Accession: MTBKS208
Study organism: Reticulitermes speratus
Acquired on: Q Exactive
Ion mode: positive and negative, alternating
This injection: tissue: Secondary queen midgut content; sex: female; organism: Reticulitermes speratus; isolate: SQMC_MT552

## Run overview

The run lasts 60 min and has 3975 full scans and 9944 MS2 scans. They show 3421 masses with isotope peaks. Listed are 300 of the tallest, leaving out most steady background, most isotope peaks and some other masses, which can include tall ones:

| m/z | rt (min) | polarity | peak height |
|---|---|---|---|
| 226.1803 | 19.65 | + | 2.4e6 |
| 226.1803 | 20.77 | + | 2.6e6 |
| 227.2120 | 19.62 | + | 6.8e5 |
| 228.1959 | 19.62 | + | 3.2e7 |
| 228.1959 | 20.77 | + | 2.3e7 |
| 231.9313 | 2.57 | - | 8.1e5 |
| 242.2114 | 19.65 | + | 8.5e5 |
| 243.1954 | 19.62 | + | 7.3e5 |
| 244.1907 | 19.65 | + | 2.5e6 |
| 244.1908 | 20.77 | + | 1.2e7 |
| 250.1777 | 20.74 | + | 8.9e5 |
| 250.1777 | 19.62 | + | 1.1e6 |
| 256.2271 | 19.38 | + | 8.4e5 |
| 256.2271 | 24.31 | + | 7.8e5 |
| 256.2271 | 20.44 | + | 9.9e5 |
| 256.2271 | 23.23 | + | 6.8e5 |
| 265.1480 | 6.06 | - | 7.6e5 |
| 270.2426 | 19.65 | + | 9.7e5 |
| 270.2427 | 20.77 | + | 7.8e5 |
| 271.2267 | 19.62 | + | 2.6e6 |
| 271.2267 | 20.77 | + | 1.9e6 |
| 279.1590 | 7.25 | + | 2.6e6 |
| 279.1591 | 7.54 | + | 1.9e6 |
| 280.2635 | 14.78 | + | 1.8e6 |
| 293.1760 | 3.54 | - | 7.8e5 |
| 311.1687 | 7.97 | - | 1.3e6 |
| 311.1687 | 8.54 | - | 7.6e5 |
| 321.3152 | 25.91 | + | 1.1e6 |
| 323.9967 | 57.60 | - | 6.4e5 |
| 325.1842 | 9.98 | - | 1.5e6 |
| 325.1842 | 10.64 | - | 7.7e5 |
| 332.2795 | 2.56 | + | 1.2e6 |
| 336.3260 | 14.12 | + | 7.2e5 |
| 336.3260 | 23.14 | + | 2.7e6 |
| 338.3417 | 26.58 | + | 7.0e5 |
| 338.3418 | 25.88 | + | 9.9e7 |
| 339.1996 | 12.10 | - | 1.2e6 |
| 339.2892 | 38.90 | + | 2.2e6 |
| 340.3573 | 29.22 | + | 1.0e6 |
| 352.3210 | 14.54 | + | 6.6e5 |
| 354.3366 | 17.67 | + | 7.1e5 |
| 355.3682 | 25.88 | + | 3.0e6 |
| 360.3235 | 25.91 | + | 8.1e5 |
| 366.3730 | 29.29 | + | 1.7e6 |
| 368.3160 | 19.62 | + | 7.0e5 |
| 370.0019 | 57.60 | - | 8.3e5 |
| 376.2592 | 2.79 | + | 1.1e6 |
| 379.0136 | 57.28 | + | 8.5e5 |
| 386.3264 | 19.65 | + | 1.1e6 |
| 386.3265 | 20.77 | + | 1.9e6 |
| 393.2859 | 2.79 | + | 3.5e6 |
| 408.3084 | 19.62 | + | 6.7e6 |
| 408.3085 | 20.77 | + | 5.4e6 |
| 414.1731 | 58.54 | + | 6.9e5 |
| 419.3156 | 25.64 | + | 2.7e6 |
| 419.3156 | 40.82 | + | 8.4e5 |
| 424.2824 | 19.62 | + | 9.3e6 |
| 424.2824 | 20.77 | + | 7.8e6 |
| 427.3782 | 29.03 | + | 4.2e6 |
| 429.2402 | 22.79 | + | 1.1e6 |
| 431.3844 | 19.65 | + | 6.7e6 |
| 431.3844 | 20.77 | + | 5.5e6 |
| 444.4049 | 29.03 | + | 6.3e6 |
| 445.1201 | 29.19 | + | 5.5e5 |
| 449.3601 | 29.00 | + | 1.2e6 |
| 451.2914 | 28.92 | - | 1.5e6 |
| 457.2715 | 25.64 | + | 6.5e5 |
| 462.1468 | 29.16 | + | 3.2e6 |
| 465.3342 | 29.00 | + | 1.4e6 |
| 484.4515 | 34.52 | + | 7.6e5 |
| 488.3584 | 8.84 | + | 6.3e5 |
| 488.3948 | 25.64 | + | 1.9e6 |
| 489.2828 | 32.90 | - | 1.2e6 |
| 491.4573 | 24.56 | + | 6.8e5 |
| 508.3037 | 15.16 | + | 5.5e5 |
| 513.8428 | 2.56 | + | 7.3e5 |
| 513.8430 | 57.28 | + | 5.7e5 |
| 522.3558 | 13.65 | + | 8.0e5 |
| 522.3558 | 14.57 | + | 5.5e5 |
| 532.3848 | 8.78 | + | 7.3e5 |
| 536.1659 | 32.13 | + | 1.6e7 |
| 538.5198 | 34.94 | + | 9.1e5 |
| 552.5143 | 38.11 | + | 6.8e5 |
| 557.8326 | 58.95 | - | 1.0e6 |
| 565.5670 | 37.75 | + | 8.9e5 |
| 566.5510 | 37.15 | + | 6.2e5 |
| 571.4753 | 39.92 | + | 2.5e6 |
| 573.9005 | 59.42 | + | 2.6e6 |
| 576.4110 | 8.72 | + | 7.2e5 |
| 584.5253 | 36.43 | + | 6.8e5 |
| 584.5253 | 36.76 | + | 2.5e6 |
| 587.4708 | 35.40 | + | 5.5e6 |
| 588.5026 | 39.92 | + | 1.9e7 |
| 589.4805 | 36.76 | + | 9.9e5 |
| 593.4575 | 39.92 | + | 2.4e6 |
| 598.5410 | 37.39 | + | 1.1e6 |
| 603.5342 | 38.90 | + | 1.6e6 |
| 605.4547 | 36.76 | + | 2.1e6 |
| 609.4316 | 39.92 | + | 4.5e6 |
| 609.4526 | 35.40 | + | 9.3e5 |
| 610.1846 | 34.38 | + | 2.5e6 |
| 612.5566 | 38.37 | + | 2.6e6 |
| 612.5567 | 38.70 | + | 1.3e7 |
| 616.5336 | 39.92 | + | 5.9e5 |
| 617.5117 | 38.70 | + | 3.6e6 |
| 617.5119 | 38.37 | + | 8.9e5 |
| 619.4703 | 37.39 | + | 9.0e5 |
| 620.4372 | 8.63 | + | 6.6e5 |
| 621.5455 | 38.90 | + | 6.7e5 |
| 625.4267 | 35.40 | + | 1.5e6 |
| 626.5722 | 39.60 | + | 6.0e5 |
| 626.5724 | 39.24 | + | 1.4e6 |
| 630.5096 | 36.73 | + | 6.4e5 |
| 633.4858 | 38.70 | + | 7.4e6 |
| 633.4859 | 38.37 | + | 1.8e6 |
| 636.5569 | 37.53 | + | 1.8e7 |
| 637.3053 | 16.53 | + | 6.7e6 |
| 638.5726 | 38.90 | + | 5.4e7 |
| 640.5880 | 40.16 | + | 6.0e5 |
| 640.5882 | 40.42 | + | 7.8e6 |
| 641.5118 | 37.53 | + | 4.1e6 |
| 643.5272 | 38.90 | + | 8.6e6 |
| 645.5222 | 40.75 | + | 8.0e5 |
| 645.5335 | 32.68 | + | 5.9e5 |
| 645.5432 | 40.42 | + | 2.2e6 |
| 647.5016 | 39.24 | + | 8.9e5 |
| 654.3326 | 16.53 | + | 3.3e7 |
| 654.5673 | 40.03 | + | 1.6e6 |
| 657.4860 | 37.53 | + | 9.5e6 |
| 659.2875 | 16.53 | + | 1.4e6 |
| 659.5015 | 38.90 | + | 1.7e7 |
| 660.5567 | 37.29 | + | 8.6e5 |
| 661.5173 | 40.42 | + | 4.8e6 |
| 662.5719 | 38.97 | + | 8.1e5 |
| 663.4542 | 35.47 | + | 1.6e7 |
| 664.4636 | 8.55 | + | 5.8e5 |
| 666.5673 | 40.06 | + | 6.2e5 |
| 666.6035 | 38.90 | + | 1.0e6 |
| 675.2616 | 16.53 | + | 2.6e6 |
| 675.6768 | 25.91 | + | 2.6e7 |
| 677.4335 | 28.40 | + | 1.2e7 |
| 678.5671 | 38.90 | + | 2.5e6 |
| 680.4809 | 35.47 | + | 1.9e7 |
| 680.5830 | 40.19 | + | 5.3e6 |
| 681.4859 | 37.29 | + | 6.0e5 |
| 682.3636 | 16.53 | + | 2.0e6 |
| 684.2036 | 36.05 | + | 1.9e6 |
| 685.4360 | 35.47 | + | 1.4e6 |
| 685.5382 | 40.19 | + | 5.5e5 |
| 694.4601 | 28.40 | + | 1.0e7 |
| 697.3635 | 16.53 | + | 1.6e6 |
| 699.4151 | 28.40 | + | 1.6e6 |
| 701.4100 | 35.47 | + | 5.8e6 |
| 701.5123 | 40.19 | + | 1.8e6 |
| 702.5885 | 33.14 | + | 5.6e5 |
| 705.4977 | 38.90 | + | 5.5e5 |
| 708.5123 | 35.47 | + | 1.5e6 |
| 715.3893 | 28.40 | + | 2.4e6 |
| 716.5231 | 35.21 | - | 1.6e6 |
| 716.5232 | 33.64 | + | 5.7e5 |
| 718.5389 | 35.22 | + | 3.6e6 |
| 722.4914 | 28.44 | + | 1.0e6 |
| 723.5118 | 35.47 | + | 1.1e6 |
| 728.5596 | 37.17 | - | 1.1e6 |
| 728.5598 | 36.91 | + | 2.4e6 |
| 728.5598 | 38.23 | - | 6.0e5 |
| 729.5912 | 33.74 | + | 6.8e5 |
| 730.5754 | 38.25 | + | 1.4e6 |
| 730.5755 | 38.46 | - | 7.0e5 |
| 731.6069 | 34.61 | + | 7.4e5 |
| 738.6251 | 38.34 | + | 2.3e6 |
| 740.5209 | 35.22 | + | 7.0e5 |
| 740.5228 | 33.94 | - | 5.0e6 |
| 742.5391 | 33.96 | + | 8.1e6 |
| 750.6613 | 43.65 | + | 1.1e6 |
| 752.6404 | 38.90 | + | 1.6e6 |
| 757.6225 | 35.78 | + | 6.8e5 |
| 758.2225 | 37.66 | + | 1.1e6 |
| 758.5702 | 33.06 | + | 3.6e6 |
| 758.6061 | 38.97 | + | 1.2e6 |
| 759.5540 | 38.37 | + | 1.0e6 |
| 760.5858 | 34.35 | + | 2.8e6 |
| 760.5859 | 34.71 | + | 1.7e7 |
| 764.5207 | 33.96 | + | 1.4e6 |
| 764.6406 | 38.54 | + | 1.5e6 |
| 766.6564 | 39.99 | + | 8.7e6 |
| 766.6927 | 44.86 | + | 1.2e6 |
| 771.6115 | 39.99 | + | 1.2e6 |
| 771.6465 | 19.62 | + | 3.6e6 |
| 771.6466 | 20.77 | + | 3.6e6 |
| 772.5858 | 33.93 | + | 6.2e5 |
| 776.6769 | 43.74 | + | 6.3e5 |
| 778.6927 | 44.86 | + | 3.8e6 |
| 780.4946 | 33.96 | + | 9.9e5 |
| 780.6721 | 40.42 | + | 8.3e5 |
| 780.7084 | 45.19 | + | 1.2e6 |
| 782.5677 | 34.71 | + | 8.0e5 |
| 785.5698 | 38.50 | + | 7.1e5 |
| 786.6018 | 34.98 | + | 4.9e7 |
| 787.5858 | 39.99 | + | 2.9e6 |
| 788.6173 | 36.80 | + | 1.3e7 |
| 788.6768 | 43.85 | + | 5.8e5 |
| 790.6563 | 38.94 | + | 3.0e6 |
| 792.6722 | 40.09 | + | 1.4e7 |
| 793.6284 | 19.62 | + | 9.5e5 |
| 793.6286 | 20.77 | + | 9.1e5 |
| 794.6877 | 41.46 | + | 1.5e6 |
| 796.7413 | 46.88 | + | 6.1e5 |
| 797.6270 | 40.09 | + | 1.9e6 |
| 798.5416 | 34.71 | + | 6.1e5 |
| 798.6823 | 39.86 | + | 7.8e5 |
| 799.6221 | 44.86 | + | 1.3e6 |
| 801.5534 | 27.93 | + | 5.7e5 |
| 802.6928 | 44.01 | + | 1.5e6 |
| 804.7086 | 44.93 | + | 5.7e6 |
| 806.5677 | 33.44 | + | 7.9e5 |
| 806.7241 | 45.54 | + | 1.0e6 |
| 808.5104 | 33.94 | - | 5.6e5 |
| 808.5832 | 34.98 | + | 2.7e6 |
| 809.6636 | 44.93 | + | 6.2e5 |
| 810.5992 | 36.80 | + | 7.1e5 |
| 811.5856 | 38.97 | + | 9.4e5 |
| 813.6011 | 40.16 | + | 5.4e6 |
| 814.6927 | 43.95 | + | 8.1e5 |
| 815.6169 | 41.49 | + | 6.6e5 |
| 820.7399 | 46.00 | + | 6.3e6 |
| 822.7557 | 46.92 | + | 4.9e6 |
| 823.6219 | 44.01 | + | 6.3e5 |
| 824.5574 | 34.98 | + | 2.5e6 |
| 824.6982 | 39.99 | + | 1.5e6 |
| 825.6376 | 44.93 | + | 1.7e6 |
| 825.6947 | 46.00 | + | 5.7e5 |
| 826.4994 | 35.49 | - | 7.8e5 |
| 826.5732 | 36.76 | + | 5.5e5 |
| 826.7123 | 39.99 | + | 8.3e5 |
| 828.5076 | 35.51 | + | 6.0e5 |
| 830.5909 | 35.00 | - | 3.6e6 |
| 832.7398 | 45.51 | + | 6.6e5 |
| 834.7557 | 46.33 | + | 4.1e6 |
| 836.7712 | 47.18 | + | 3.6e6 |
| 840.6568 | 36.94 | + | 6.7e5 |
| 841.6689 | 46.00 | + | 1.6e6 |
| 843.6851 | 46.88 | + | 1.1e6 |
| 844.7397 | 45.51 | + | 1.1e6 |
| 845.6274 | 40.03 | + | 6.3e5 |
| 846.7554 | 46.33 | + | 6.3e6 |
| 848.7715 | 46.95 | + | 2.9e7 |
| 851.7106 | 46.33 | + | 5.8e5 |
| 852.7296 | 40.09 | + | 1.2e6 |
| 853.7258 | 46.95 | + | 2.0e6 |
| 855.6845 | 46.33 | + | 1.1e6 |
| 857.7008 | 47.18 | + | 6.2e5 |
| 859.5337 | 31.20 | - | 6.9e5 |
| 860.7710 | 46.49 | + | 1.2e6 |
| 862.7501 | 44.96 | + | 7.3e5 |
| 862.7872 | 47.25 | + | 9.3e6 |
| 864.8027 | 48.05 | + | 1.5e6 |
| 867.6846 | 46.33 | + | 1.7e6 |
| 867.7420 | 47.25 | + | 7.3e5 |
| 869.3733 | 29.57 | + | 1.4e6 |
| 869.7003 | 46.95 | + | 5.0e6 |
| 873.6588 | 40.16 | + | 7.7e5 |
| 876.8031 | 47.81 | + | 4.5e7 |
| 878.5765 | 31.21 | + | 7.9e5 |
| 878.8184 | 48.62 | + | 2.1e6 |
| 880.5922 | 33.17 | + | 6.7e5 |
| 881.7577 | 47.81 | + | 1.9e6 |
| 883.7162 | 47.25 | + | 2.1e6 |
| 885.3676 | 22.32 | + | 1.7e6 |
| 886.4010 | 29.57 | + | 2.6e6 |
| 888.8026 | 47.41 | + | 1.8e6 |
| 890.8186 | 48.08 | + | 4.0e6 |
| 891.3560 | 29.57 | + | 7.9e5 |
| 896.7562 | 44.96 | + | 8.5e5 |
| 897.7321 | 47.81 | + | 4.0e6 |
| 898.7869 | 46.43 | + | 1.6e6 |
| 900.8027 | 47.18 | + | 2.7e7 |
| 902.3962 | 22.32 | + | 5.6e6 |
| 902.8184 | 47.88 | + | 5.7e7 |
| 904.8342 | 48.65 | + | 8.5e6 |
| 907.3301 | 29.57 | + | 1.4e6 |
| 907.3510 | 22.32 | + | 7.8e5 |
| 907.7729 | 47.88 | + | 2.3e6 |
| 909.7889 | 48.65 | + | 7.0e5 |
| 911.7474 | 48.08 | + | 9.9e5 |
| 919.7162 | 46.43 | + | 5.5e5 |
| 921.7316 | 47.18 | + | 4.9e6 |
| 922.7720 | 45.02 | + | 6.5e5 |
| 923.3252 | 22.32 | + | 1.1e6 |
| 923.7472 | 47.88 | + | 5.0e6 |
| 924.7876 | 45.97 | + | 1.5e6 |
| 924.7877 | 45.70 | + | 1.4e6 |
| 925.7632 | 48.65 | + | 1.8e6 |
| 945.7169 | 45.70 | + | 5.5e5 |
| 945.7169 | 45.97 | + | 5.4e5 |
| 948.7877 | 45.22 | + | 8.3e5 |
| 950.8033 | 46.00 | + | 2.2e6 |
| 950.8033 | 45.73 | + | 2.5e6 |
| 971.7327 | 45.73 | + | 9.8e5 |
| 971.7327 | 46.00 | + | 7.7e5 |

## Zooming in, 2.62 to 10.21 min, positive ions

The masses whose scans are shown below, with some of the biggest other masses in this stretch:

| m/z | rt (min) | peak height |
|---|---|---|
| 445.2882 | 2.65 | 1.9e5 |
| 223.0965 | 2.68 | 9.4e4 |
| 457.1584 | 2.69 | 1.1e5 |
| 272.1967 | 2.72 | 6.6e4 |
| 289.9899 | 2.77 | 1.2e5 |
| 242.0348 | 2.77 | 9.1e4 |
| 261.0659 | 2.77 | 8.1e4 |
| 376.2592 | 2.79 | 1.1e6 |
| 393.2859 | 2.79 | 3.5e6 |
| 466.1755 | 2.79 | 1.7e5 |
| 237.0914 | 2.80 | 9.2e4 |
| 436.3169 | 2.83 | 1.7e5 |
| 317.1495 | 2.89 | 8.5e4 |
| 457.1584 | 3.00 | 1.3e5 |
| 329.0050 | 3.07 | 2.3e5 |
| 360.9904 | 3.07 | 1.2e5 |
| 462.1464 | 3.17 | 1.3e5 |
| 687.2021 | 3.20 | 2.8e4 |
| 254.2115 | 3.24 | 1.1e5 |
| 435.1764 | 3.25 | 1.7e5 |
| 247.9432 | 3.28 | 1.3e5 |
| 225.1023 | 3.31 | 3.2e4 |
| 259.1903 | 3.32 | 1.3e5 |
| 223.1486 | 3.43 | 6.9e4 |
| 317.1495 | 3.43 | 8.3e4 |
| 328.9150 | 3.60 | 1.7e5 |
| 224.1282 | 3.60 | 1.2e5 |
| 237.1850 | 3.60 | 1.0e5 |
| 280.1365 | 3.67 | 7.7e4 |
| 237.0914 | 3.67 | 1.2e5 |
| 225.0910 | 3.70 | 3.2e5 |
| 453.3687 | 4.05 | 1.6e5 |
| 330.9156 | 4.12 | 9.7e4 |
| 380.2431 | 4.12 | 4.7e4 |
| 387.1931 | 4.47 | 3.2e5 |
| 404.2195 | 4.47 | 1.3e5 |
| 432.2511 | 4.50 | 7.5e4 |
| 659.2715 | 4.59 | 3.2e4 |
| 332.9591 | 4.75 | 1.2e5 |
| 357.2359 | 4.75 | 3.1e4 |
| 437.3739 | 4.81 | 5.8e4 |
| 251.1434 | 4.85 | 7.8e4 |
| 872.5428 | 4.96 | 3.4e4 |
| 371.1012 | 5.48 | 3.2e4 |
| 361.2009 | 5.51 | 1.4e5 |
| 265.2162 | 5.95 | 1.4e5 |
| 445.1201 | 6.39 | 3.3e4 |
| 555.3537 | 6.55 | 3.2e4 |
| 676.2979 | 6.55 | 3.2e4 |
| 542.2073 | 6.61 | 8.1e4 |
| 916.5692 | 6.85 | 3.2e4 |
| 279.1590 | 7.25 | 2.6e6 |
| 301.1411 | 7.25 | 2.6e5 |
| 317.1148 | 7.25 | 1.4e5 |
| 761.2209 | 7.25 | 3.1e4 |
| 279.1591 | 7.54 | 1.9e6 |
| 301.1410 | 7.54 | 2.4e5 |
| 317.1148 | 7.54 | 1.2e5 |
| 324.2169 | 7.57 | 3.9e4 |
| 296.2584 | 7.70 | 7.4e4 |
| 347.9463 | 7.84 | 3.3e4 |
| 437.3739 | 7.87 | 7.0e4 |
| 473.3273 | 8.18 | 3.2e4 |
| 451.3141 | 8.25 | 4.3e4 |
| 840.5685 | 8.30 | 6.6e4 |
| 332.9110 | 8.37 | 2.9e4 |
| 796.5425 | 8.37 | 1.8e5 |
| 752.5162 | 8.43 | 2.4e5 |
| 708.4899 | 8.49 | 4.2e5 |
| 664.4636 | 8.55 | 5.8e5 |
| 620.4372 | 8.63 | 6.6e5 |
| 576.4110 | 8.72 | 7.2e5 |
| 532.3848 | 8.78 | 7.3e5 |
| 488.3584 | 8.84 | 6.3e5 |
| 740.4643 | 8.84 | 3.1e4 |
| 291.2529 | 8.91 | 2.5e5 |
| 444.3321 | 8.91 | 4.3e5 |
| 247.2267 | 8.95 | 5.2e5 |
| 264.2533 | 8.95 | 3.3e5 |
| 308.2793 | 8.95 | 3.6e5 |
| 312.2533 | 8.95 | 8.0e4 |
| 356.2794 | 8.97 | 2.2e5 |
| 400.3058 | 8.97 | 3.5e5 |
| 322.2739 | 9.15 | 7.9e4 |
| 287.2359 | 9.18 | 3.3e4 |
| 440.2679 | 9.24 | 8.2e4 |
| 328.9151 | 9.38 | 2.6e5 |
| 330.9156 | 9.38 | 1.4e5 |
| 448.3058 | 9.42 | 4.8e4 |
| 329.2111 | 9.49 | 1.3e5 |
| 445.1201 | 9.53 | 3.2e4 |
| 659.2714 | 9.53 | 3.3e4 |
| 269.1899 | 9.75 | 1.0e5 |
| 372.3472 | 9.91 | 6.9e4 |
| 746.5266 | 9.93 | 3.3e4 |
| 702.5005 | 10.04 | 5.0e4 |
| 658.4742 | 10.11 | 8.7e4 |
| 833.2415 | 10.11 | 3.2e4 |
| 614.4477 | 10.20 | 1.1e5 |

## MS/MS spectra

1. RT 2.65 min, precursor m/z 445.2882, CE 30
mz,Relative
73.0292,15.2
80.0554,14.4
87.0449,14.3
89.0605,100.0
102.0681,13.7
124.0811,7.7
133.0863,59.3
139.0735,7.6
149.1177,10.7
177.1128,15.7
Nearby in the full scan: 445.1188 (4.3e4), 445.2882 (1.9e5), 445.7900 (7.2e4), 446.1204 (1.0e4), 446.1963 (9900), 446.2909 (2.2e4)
No annotation.

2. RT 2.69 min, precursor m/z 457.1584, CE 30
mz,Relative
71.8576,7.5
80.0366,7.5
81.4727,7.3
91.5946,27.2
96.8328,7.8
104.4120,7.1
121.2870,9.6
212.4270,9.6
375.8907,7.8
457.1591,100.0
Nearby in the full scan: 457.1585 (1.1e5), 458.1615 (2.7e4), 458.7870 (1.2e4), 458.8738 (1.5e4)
Composition C21H26N2NaO8+; not identified further. This ion alone may not settle the call.

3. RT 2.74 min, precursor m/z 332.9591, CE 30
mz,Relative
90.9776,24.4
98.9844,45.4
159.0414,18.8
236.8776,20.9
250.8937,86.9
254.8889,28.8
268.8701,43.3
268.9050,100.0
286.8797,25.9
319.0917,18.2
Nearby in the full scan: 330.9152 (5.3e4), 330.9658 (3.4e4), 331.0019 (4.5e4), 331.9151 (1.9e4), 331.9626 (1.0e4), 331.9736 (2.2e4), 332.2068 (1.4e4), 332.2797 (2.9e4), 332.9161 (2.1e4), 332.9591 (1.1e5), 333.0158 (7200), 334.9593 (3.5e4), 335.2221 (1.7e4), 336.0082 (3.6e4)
Likely inorganic or metal-containing ion. Confidence 0.80.

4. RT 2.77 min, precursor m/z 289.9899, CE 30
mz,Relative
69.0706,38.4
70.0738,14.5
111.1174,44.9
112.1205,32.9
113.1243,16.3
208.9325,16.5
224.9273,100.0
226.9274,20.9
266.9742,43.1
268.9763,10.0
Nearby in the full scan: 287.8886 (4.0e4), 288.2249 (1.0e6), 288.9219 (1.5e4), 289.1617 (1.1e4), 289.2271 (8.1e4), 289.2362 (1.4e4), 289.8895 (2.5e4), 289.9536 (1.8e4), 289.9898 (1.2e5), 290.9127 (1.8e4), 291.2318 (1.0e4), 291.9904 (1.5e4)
Likely inorganic or metal-containing ion. Confidence 0.80. The spectrum may be mixed.

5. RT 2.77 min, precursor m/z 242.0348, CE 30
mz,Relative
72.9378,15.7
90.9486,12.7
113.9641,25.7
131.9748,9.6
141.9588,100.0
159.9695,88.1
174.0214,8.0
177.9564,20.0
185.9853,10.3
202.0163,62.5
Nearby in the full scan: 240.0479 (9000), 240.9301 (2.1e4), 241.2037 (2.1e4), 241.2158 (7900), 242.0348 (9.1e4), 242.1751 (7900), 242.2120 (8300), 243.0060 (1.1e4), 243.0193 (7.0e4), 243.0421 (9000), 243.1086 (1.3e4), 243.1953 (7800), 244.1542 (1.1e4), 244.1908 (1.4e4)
Likely inorganic or metal-containing ion. Confidence 0.80.

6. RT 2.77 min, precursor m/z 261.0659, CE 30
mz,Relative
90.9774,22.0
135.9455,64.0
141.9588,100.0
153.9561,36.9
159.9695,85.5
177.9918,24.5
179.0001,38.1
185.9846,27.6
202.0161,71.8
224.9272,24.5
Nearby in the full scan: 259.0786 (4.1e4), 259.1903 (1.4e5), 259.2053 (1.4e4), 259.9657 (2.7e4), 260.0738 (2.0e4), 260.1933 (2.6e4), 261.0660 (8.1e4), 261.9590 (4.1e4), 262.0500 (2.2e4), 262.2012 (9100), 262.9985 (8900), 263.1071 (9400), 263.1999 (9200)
Probably not a sample metabolite as such: iron adduct ion, FeC9H19NO4+. Confidence 0.83.

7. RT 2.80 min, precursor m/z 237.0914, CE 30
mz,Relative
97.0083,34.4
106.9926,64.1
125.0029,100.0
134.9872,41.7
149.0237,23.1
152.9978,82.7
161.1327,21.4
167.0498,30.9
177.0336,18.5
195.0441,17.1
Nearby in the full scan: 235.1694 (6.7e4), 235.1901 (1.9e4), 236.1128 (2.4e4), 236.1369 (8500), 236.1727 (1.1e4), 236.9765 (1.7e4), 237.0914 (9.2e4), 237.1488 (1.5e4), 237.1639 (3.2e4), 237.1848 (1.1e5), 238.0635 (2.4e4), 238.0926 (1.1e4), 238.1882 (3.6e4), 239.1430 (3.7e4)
No annotation. The spectrum may be mixed.

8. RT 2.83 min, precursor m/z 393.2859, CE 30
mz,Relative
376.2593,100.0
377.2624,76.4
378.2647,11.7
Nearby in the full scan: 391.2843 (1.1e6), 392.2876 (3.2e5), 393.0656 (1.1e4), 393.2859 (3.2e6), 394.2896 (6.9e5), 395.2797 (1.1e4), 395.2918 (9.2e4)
Ion formula probably C21H37N4O3+.

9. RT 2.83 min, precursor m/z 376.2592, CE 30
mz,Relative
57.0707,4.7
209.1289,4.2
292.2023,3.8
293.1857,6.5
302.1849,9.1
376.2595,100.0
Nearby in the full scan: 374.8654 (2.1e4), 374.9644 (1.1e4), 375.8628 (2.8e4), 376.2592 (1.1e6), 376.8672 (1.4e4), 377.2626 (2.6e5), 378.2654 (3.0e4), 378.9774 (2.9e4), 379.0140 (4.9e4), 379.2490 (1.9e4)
Composition C21H34N3O3+; not identified further.

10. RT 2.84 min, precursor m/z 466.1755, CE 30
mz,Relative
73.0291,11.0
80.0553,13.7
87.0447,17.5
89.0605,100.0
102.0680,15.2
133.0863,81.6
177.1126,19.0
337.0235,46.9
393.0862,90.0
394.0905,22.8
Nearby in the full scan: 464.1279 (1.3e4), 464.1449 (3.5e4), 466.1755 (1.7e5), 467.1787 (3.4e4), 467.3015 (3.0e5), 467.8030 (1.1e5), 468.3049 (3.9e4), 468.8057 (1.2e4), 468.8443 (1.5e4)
Unknown.

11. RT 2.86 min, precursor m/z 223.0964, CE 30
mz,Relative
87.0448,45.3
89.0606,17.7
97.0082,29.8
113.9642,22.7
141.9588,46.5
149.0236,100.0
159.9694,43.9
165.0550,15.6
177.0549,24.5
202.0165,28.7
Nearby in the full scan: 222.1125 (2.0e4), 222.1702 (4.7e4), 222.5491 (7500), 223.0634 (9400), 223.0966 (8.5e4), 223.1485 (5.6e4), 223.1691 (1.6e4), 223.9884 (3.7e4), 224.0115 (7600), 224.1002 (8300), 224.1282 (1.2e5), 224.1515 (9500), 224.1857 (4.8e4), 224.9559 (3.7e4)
Composition C12H15O4+; not identified further. A better scan would help confirm this. Much of the strong signal is not assigned to this ion. The spectrum may be mixed.

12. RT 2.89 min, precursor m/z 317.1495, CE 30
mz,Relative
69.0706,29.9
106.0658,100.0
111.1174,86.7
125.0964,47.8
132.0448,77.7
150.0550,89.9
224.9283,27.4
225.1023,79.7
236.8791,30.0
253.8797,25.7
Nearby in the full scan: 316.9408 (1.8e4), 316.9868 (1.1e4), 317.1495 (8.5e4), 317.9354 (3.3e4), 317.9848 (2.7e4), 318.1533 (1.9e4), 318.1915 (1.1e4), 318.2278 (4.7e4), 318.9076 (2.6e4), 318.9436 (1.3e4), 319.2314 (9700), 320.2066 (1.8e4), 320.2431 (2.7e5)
Ranked ion formulas (unconfirmed): C17H21N2O4+ 0.90. If right, neutral C17H20N2O4, [M+H]+. Assuming C17H21N2O4+: assigned product ions: 225.1023 C14H13N2O+, 150.0550 C8H8NO2+, 132.0448 C8H6NO+, 125.0964 C8H13O+, 111.1174 C8H15+, 106.0658 C7H8N+, 69.0706 C5H9+.

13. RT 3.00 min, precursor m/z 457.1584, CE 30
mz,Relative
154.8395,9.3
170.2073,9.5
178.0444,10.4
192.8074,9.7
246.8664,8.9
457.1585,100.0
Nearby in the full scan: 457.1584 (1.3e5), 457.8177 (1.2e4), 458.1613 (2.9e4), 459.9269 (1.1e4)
Composition C21H26N2NaO8+; not identified further. This ion alone may not settle the call.

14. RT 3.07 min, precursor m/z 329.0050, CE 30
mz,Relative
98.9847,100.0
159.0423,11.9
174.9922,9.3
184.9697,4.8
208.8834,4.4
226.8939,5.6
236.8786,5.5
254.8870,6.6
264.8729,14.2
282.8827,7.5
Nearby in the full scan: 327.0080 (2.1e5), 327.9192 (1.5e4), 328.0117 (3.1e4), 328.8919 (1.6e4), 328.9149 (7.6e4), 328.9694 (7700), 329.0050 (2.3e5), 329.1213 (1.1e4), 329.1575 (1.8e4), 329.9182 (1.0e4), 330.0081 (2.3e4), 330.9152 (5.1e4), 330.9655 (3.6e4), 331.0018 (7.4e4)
Likely inorganic or metal-containing ion. Confidence 0.80.

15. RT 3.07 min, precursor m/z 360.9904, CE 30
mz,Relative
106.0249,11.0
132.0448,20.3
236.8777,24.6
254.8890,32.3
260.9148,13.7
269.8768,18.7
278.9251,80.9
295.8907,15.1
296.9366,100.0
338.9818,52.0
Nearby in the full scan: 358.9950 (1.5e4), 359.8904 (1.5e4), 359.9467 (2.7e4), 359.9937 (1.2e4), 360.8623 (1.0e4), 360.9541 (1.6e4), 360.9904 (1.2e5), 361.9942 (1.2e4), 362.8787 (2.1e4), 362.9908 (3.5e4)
Likely inorganic or metal-containing ion. Confidence 0.80.

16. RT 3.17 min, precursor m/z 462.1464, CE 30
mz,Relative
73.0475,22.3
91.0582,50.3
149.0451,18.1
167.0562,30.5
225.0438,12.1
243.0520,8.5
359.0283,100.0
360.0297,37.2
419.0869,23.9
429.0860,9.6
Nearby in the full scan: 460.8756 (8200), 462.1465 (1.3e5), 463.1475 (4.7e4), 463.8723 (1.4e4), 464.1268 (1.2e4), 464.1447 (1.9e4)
Likely siloxane background ion. Confidence 0.95.

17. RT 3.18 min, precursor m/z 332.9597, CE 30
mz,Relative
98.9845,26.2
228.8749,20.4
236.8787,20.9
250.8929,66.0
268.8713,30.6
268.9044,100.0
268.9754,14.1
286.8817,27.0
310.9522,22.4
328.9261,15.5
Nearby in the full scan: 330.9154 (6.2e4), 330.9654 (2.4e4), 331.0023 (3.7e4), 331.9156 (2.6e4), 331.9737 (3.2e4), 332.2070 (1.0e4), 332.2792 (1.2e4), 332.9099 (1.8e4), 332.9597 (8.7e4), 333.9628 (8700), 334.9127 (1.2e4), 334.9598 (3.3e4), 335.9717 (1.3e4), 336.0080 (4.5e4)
Likely inorganic or metal-containing ion. Confidence 0.80.

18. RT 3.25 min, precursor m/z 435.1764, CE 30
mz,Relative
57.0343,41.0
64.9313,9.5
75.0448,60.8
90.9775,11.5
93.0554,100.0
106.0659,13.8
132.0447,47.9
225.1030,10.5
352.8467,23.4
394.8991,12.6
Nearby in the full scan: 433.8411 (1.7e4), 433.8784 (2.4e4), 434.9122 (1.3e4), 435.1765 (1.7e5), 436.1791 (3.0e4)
Ion formula probably C21H27N2O8+. Confidence 0.63.
Fragment ions:
  225.1030: C14H13N2O+
  132.0447: C8H6NO+
  106.0659: C7H8N+
  93.0554: C3H9O3+
  75.0448: C3H7O2+
  57.0343: C3H5O+
Ranked candidates for C21H26N2O8 [M+H]+:
  O=C(Nc1ccc(Cc2ccc(NC(=O)OCC(O)CO)cc2)cc1)OCC(O)CO (in silico) (0.18)
  something else (0.82)

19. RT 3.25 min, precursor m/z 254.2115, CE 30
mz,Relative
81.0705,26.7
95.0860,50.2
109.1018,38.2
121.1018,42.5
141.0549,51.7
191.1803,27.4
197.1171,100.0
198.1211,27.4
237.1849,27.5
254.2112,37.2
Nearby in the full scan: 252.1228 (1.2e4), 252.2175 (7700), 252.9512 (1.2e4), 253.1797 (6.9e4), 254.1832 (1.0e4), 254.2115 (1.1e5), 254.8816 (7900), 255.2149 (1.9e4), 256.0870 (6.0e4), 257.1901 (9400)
Likely formula C15H24O2 ([M+NH4]+, ion C15H28NO2+). Confidence 0.96.
Fragment ions:
  254.2112: C15H28NO2+ (precursor)
  237.1849: C15H25O2+ (NH3 lost)
  191.1803: C14H23+ (CH5NO2 lost)
  121.1018: C9H13+
  109.1018: C8H13+
  95.0860: C7H11+
  81.0705: C6H9+

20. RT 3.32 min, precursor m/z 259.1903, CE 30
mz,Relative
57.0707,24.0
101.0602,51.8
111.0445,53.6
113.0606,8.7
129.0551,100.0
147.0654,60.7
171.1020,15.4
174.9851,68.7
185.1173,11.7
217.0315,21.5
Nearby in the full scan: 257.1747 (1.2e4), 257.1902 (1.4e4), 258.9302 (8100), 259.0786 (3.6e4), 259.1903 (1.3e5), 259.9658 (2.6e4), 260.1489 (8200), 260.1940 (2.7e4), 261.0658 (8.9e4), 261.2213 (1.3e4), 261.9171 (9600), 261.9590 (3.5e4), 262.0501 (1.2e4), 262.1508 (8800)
Tentatively dibutyladipate, CCCCOC(=O)CCCCC(=O)OCCCC (C14H26O4, [M+H]+). Confidence 0.54. Likely class: Fatty Acyls.
Fragment ions:
  185.1173: C10H17O3+ (C4H10O lost)
  171.1020: C9H15O3+ (C5H12O lost)
  147.0654: C6H11O4+
  129.0551: C6H9O3+
  113.0606: C6H9O2+
  111.0445: C6H7O2+
  101.0602: C5H9O2+
  57.0707: C4H9+
Ranked candidates for C14H26O4 [M+H]+:
  dibutyladipate, CCCCOC(=O)CCCCC(=O)OCCCC (0.54)
  Diisobutyl adipate, CC(C)COC(=O)CCCCC(=O)OCC(C)C (0.19)
  something else (0.27)

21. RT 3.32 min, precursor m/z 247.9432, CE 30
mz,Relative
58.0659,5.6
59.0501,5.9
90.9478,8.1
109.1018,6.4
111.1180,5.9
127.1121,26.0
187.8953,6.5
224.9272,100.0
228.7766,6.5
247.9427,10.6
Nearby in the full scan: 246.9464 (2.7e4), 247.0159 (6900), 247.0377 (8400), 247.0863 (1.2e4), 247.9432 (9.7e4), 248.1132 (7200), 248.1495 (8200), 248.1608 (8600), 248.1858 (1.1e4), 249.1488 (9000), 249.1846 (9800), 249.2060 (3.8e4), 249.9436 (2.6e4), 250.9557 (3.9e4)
Likely inorganic or metal-containing ion. Confidence 0.80.

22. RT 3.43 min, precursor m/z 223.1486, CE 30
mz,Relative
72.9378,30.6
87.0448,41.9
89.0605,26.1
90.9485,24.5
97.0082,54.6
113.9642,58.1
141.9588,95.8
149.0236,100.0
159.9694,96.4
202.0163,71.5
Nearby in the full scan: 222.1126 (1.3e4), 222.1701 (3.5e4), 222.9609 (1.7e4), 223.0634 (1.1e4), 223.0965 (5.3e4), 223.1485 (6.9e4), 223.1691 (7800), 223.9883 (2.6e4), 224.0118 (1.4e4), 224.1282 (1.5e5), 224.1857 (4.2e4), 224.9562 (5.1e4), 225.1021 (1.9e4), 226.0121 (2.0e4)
No annotation. The spectrum may be mixed.

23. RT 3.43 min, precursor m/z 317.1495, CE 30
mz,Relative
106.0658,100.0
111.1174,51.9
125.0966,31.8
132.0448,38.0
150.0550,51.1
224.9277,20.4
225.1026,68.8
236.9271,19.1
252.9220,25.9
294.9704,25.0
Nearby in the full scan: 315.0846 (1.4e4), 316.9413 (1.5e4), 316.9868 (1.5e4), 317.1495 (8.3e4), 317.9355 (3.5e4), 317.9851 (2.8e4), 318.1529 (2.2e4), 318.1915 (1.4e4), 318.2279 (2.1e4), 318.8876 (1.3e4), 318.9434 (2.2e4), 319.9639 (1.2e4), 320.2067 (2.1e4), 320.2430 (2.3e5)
Ranked ion formulas (unconfirmed): C17H21N2O4+ 0.90. If right, neutral C17H20N2O4, [M+H]+. Assuming C17H21N2O4+: assigned ions: 225.1026 C14H13N2O+, 150.0550 C8H8NO2+, 132.0448 C8H6NO+, 125.0966 C8H13O+, 111.1174 C8H15+, 106.0658 C7H8N+.

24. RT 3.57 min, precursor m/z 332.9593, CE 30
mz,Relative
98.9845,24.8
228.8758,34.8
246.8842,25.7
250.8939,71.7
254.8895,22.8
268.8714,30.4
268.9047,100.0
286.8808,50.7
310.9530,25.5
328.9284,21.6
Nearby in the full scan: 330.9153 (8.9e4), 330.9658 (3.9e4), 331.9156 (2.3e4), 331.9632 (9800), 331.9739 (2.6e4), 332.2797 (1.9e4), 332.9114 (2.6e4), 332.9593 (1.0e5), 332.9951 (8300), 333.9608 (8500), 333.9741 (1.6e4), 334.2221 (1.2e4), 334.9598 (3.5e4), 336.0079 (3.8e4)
Likely inorganic or metal-containing ion. Confidence 0.80.

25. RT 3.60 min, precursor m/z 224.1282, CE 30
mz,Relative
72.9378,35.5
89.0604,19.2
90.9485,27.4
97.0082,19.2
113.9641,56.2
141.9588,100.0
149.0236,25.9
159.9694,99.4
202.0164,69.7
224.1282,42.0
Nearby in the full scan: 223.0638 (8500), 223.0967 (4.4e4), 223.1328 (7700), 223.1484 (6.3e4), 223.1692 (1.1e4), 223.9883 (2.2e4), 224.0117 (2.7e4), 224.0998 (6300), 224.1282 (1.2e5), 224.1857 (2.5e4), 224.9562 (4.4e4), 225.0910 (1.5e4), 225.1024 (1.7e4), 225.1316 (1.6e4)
Ion formula probably C12H18NO3+. The call may need more than this one scan. Much of the strong signal is not assigned to this ion.

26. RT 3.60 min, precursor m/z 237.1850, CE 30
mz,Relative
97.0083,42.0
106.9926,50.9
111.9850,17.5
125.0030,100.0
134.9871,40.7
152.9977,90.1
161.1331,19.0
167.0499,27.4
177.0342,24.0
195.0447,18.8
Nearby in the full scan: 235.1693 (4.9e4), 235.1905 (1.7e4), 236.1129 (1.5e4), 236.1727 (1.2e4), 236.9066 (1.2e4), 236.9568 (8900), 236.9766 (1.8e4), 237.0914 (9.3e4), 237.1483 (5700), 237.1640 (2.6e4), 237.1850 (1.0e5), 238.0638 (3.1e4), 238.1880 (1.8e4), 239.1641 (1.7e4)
Ion formula probably C15H25O2+. The call may need more than this one scan. Much of the strong signal is not assigned to this ion. The spectrum may be mixed.

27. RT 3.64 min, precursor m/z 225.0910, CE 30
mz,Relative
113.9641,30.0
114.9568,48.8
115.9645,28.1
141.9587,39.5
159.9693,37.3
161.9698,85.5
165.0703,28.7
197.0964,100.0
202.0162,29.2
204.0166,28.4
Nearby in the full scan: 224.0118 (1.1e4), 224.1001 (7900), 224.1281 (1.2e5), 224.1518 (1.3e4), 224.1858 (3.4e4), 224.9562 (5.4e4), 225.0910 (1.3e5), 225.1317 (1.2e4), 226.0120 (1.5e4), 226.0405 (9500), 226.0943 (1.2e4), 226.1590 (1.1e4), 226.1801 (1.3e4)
Ion formula probably C15H13O2+. The call may need more than this one scan. Much of the strong signal is not assigned to this ion.

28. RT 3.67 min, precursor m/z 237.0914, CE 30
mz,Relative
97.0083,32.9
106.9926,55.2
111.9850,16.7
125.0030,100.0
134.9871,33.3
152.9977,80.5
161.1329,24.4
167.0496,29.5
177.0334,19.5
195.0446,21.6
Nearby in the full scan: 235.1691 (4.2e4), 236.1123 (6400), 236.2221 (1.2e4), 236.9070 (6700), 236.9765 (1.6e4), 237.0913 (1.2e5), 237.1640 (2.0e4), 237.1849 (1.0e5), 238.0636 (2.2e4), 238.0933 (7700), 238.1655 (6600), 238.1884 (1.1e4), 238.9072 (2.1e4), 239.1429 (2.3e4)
No annotation. The spectrum may be mixed.

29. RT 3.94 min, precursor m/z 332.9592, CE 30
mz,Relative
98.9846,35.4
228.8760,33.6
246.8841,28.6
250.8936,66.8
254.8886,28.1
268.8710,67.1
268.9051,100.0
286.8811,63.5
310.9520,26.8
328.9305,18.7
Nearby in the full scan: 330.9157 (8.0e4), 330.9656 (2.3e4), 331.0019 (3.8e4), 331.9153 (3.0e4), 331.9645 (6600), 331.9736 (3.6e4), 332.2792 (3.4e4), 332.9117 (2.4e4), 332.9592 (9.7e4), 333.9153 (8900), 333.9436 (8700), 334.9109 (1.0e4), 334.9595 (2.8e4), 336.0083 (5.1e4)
Likely inorganic or metal-containing ion. Confidence 0.80.

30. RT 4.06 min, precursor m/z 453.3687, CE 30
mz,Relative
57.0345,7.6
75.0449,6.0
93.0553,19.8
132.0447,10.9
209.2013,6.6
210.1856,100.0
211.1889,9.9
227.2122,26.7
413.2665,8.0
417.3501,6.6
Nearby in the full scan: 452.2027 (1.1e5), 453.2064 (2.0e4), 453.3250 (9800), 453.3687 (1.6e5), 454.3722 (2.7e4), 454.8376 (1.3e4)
Ranked ion formulas (unconfirmed): C26H49N2O4+ 0.73. If right, neutral C26H48N2O4, [M+H]+. Assuming C26H49N2O4+: assigned product ions: 227.2122 C13H27N2O+, 210.1856 C13H24NO+, 209.2013 C13H25N2+, 132.0447 C8H6NO+, 93.0553 C3H9O3+, 75.0449 C3H7O2+, 57.0345 C3H5O+.

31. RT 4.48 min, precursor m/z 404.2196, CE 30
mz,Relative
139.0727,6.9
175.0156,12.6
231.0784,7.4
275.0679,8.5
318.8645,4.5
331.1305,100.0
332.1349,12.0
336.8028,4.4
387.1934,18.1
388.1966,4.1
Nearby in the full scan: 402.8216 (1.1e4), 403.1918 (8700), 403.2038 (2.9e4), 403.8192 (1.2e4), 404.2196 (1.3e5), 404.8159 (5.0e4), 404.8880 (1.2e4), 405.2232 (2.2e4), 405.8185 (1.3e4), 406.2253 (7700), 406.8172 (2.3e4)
Likely metal adduct ion. Confidence 0.57.

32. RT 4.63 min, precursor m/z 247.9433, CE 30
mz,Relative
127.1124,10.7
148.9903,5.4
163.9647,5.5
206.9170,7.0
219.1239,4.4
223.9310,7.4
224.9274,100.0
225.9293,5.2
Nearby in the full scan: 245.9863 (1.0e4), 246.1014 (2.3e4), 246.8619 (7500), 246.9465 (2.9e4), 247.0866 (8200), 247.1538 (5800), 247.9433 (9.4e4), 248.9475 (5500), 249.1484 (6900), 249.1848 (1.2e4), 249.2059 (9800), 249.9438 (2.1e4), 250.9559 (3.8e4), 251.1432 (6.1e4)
Likely inorganic or metal-containing ion. Confidence 0.80.

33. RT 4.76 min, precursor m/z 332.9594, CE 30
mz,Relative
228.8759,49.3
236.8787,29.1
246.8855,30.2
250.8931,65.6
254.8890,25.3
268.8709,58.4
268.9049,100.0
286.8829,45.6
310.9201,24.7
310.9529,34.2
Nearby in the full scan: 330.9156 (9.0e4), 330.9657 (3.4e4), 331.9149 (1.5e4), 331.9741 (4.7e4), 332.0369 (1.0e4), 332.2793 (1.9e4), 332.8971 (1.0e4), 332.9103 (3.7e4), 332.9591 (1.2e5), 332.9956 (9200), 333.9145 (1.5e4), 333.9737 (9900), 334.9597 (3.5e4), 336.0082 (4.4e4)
Likely inorganic or metal-containing ion. Confidence 0.80.

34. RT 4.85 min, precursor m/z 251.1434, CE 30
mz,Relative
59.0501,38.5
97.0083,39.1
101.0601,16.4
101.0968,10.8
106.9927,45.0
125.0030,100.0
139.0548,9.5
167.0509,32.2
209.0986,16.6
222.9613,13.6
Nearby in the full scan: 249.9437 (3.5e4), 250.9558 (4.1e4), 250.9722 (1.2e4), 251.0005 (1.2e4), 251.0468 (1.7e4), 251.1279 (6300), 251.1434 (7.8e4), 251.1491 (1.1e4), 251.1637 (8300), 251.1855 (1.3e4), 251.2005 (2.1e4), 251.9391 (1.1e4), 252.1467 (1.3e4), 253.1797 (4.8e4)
No annotation. The spectrum may be mixed.

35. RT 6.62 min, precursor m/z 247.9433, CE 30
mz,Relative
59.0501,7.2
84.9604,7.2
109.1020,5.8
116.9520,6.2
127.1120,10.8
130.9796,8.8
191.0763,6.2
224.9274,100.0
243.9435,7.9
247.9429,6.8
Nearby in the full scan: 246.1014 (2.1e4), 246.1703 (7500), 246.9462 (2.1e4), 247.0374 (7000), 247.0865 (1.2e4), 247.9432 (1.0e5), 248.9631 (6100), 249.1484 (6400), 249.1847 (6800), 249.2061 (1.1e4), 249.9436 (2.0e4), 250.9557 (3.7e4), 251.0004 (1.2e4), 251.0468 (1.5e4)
Likely inorganic or metal-containing ion. Confidence 0.80.

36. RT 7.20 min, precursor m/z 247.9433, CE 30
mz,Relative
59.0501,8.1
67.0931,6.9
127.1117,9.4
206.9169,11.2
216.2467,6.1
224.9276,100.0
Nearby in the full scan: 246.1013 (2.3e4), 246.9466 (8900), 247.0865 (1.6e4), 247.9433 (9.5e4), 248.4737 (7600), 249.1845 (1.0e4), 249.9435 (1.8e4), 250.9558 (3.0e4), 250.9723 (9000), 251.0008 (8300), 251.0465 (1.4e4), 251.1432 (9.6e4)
Likely inorganic or metal-containing ion. Confidence 0.80.

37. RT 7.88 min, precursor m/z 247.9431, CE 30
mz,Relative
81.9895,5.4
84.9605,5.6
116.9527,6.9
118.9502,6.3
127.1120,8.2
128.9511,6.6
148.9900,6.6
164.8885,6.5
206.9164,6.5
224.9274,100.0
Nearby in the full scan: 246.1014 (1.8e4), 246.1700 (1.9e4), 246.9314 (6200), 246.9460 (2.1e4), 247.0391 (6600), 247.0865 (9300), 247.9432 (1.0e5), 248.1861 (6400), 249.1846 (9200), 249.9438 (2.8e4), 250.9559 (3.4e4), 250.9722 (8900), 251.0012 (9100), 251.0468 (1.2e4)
Likely inorganic or metal-containing ion. Confidence 0.80.

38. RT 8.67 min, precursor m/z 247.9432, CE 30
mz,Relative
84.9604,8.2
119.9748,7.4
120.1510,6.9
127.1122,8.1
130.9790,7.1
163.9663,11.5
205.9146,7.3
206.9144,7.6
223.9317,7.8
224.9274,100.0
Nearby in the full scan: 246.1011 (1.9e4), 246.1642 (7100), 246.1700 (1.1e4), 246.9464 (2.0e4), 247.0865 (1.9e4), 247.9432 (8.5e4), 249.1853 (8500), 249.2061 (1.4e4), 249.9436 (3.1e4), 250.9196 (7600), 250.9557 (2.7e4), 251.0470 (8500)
Likely inorganic or metal-containing ion. Confidence 0.80.

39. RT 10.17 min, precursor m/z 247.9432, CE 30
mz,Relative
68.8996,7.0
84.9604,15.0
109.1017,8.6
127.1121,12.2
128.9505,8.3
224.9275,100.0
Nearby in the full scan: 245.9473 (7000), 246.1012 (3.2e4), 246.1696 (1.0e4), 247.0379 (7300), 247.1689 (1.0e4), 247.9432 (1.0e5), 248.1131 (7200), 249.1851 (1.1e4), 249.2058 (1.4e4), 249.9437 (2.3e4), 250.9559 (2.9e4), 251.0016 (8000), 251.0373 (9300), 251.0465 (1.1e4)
Likely inorganic or metal-containing ion. Confidence 0.80.

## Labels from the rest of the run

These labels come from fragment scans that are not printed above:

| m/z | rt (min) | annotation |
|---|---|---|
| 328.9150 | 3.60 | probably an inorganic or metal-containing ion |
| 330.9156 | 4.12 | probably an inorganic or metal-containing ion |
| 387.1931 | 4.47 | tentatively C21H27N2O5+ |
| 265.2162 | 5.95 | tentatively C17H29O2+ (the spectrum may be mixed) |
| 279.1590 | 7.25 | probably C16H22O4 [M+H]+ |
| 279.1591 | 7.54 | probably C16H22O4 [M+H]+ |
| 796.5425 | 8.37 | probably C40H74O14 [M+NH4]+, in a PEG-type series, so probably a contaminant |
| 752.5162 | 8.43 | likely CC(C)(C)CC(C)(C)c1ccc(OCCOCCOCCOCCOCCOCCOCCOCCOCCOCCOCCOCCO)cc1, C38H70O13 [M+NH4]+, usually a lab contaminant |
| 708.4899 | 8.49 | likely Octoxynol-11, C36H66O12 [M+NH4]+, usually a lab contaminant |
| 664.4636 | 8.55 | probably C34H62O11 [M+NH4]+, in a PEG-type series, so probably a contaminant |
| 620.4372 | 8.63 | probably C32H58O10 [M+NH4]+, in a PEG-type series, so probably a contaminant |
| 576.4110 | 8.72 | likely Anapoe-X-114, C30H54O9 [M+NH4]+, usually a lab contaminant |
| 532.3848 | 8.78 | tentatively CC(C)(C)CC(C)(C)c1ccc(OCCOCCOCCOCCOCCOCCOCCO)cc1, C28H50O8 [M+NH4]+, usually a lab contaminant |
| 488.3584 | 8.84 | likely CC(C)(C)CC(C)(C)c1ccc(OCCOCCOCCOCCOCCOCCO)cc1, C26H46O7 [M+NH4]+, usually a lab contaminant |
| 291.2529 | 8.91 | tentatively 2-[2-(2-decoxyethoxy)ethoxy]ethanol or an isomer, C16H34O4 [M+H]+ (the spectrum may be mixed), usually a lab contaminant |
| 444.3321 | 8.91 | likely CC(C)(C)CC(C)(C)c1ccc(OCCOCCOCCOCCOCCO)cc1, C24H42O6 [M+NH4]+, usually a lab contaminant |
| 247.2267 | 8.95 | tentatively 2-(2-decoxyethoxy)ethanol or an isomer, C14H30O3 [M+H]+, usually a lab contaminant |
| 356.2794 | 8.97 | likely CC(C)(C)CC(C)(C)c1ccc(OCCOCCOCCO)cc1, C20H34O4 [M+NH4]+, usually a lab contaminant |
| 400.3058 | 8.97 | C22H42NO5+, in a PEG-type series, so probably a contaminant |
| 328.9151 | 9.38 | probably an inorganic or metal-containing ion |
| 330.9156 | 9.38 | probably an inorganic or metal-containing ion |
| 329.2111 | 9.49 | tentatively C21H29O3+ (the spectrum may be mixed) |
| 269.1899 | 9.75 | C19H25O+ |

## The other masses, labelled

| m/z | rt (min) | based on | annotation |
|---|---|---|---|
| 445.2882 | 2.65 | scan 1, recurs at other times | unknown (perhaps background, or a peak's tail) |
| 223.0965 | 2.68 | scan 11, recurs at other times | probably C12H15O4+ (the spectrum may be mixed) (perhaps background, or a peak's tail) |
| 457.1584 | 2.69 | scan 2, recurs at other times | probably C21H26N2NaO8+ (perhaps background, or a peak's tail) |
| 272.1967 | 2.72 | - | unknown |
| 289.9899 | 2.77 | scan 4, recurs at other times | probably an inorganic or metal-containing ion (perhaps background, or a peak's tail) |
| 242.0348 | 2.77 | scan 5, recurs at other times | probably an inorganic or metal-containing ion (perhaps background, or a peak's tail) |
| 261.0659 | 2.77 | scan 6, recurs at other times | probably an iron adduct ion (perhaps background, or a peak's tail) |
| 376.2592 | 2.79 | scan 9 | probably C21H34N3O3+ |
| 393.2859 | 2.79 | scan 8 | tentatively C21H37N4O3+ |
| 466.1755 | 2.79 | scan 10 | unknown |
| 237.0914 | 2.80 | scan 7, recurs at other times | unknown (perhaps background, or a peak's tail) |
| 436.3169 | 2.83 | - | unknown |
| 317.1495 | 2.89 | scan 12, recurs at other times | unknown (perhaps background, or a peak's tail) |
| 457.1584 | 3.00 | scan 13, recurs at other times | probably C21H26N2NaO8+ (perhaps background, or a peak's tail) |
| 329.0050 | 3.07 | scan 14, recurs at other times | probably an inorganic or metal-containing ion (perhaps background, or a peak's tail) |
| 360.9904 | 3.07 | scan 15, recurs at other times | probably an inorganic or metal-containing ion (perhaps background, or a peak's tail) |
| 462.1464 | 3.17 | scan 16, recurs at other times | probably a siloxane background ion (perhaps background, or a peak's tail) |
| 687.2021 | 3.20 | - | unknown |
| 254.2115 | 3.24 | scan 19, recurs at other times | probably C15H24O2 [M+NH4]+ (perhaps background, or a peak's tail) |
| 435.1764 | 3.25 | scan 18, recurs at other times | tentatively C21H27N2O8+ (perhaps background, or a peak's tail) |
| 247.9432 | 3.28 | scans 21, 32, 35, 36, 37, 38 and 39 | probably an inorganic or metal-containing ion |
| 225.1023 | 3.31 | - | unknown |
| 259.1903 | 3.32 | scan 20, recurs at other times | tentatively dibutyladipate, C14H26O4 [M+H]+, usually a lab contaminant (perhaps background, or a peak's tail) |
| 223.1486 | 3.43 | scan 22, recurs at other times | unknown (perhaps background, or a peak's tail) |
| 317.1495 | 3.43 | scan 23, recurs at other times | unknown (perhaps background, or a peak's tail) |
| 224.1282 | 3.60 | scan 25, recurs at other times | tentatively C12H18NO3+ (the spectrum may be mixed) (perhaps background, or a peak's tail) |
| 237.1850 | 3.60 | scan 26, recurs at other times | tentatively C15H25O2+ (the spectrum may be mixed) (perhaps background, or a peak's tail) |
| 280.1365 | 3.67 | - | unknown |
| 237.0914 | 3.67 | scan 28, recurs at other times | unknown (perhaps background, or a peak's tail) |
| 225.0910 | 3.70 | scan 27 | tentatively C15H13O2+ (the spectrum may be mixed) |
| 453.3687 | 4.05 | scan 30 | unknown |
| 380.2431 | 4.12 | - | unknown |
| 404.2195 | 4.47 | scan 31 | probably a metal adduct ion |
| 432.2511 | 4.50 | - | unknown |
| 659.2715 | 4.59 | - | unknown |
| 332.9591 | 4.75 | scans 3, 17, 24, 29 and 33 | probably an inorganic or metal-containing ion |
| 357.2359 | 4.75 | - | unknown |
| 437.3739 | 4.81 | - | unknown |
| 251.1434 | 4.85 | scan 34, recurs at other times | unknown (perhaps background, or a peak's tail) |
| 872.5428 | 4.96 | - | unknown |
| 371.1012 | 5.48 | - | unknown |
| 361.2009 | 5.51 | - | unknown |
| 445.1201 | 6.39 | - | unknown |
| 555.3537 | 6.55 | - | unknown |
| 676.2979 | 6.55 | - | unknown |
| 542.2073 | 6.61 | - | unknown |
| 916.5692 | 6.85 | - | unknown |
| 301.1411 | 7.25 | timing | probably [M+Na]+ of the molecule that gives 279.1590 (C16H22O4) |
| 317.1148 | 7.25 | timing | probably [M+K]+ of the molecule that gives 279.1590 (C16H22O4) |
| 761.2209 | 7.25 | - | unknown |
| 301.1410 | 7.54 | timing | probably [M+Na]+ of the molecule that gives 279.1591 (C16H22O4) |
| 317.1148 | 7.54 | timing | probably [M+K]+ of the molecule that gives 279.1591 (C16H22O4) |
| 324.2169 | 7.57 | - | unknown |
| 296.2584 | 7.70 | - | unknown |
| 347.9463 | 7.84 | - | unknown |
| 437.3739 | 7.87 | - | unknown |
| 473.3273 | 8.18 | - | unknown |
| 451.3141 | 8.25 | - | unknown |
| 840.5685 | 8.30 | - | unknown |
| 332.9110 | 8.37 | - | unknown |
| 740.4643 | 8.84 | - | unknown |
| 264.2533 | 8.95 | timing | probably [M+NH4]+ of the molecule that gives 247.2267 (tentatively 2-(2-decoxyethoxy)ethanol or an isomer), usually a lab contaminant |
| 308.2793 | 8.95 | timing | probably [M+NH4]+ of the molecule that gives 291.2529 (tentatively 2-[2-(2-decoxyethoxy)ethoxy]ethanol or an isomer), usually a lab contaminant |
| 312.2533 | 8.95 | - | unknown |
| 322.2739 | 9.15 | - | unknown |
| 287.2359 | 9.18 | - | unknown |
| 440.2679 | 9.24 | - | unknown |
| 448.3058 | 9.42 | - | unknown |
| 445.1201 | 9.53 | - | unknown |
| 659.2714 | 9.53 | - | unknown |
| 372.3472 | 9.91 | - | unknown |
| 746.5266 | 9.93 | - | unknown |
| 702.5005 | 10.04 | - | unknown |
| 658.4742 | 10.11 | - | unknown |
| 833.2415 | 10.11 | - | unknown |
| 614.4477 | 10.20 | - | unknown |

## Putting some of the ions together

- At 7.25 min, 3 masses probably come from one molecule, C16H22O4: 279.1590 [M+H]+, 301.1411 [M+Na]+ and 317.1148 [M+K]+.
- At 7.54 min, 3 masses probably come from one molecule, C16H22O4: 279.1591 [M+H]+, 301.1410 [M+Na]+ and 317.1148 [M+K]+.
- At 8.91 min, 2 masses probably come from one molecule, tentatively 2-[2-(2-decoxyethoxy)ethoxy]ethanol or an isomer (C16H34O4), usually a lab contaminant: 291.2529 [M+H]+ and 308.2793 [M+NH4]+.
- At 8.95 min, 2 masses probably come from one molecule, tentatively 2-(2-decoxyethoxy)ethanol or an isomer (C14H30O3), usually a lab contaminant: 247.2267 [M+H]+ and 264.2533 [M+NH4]+.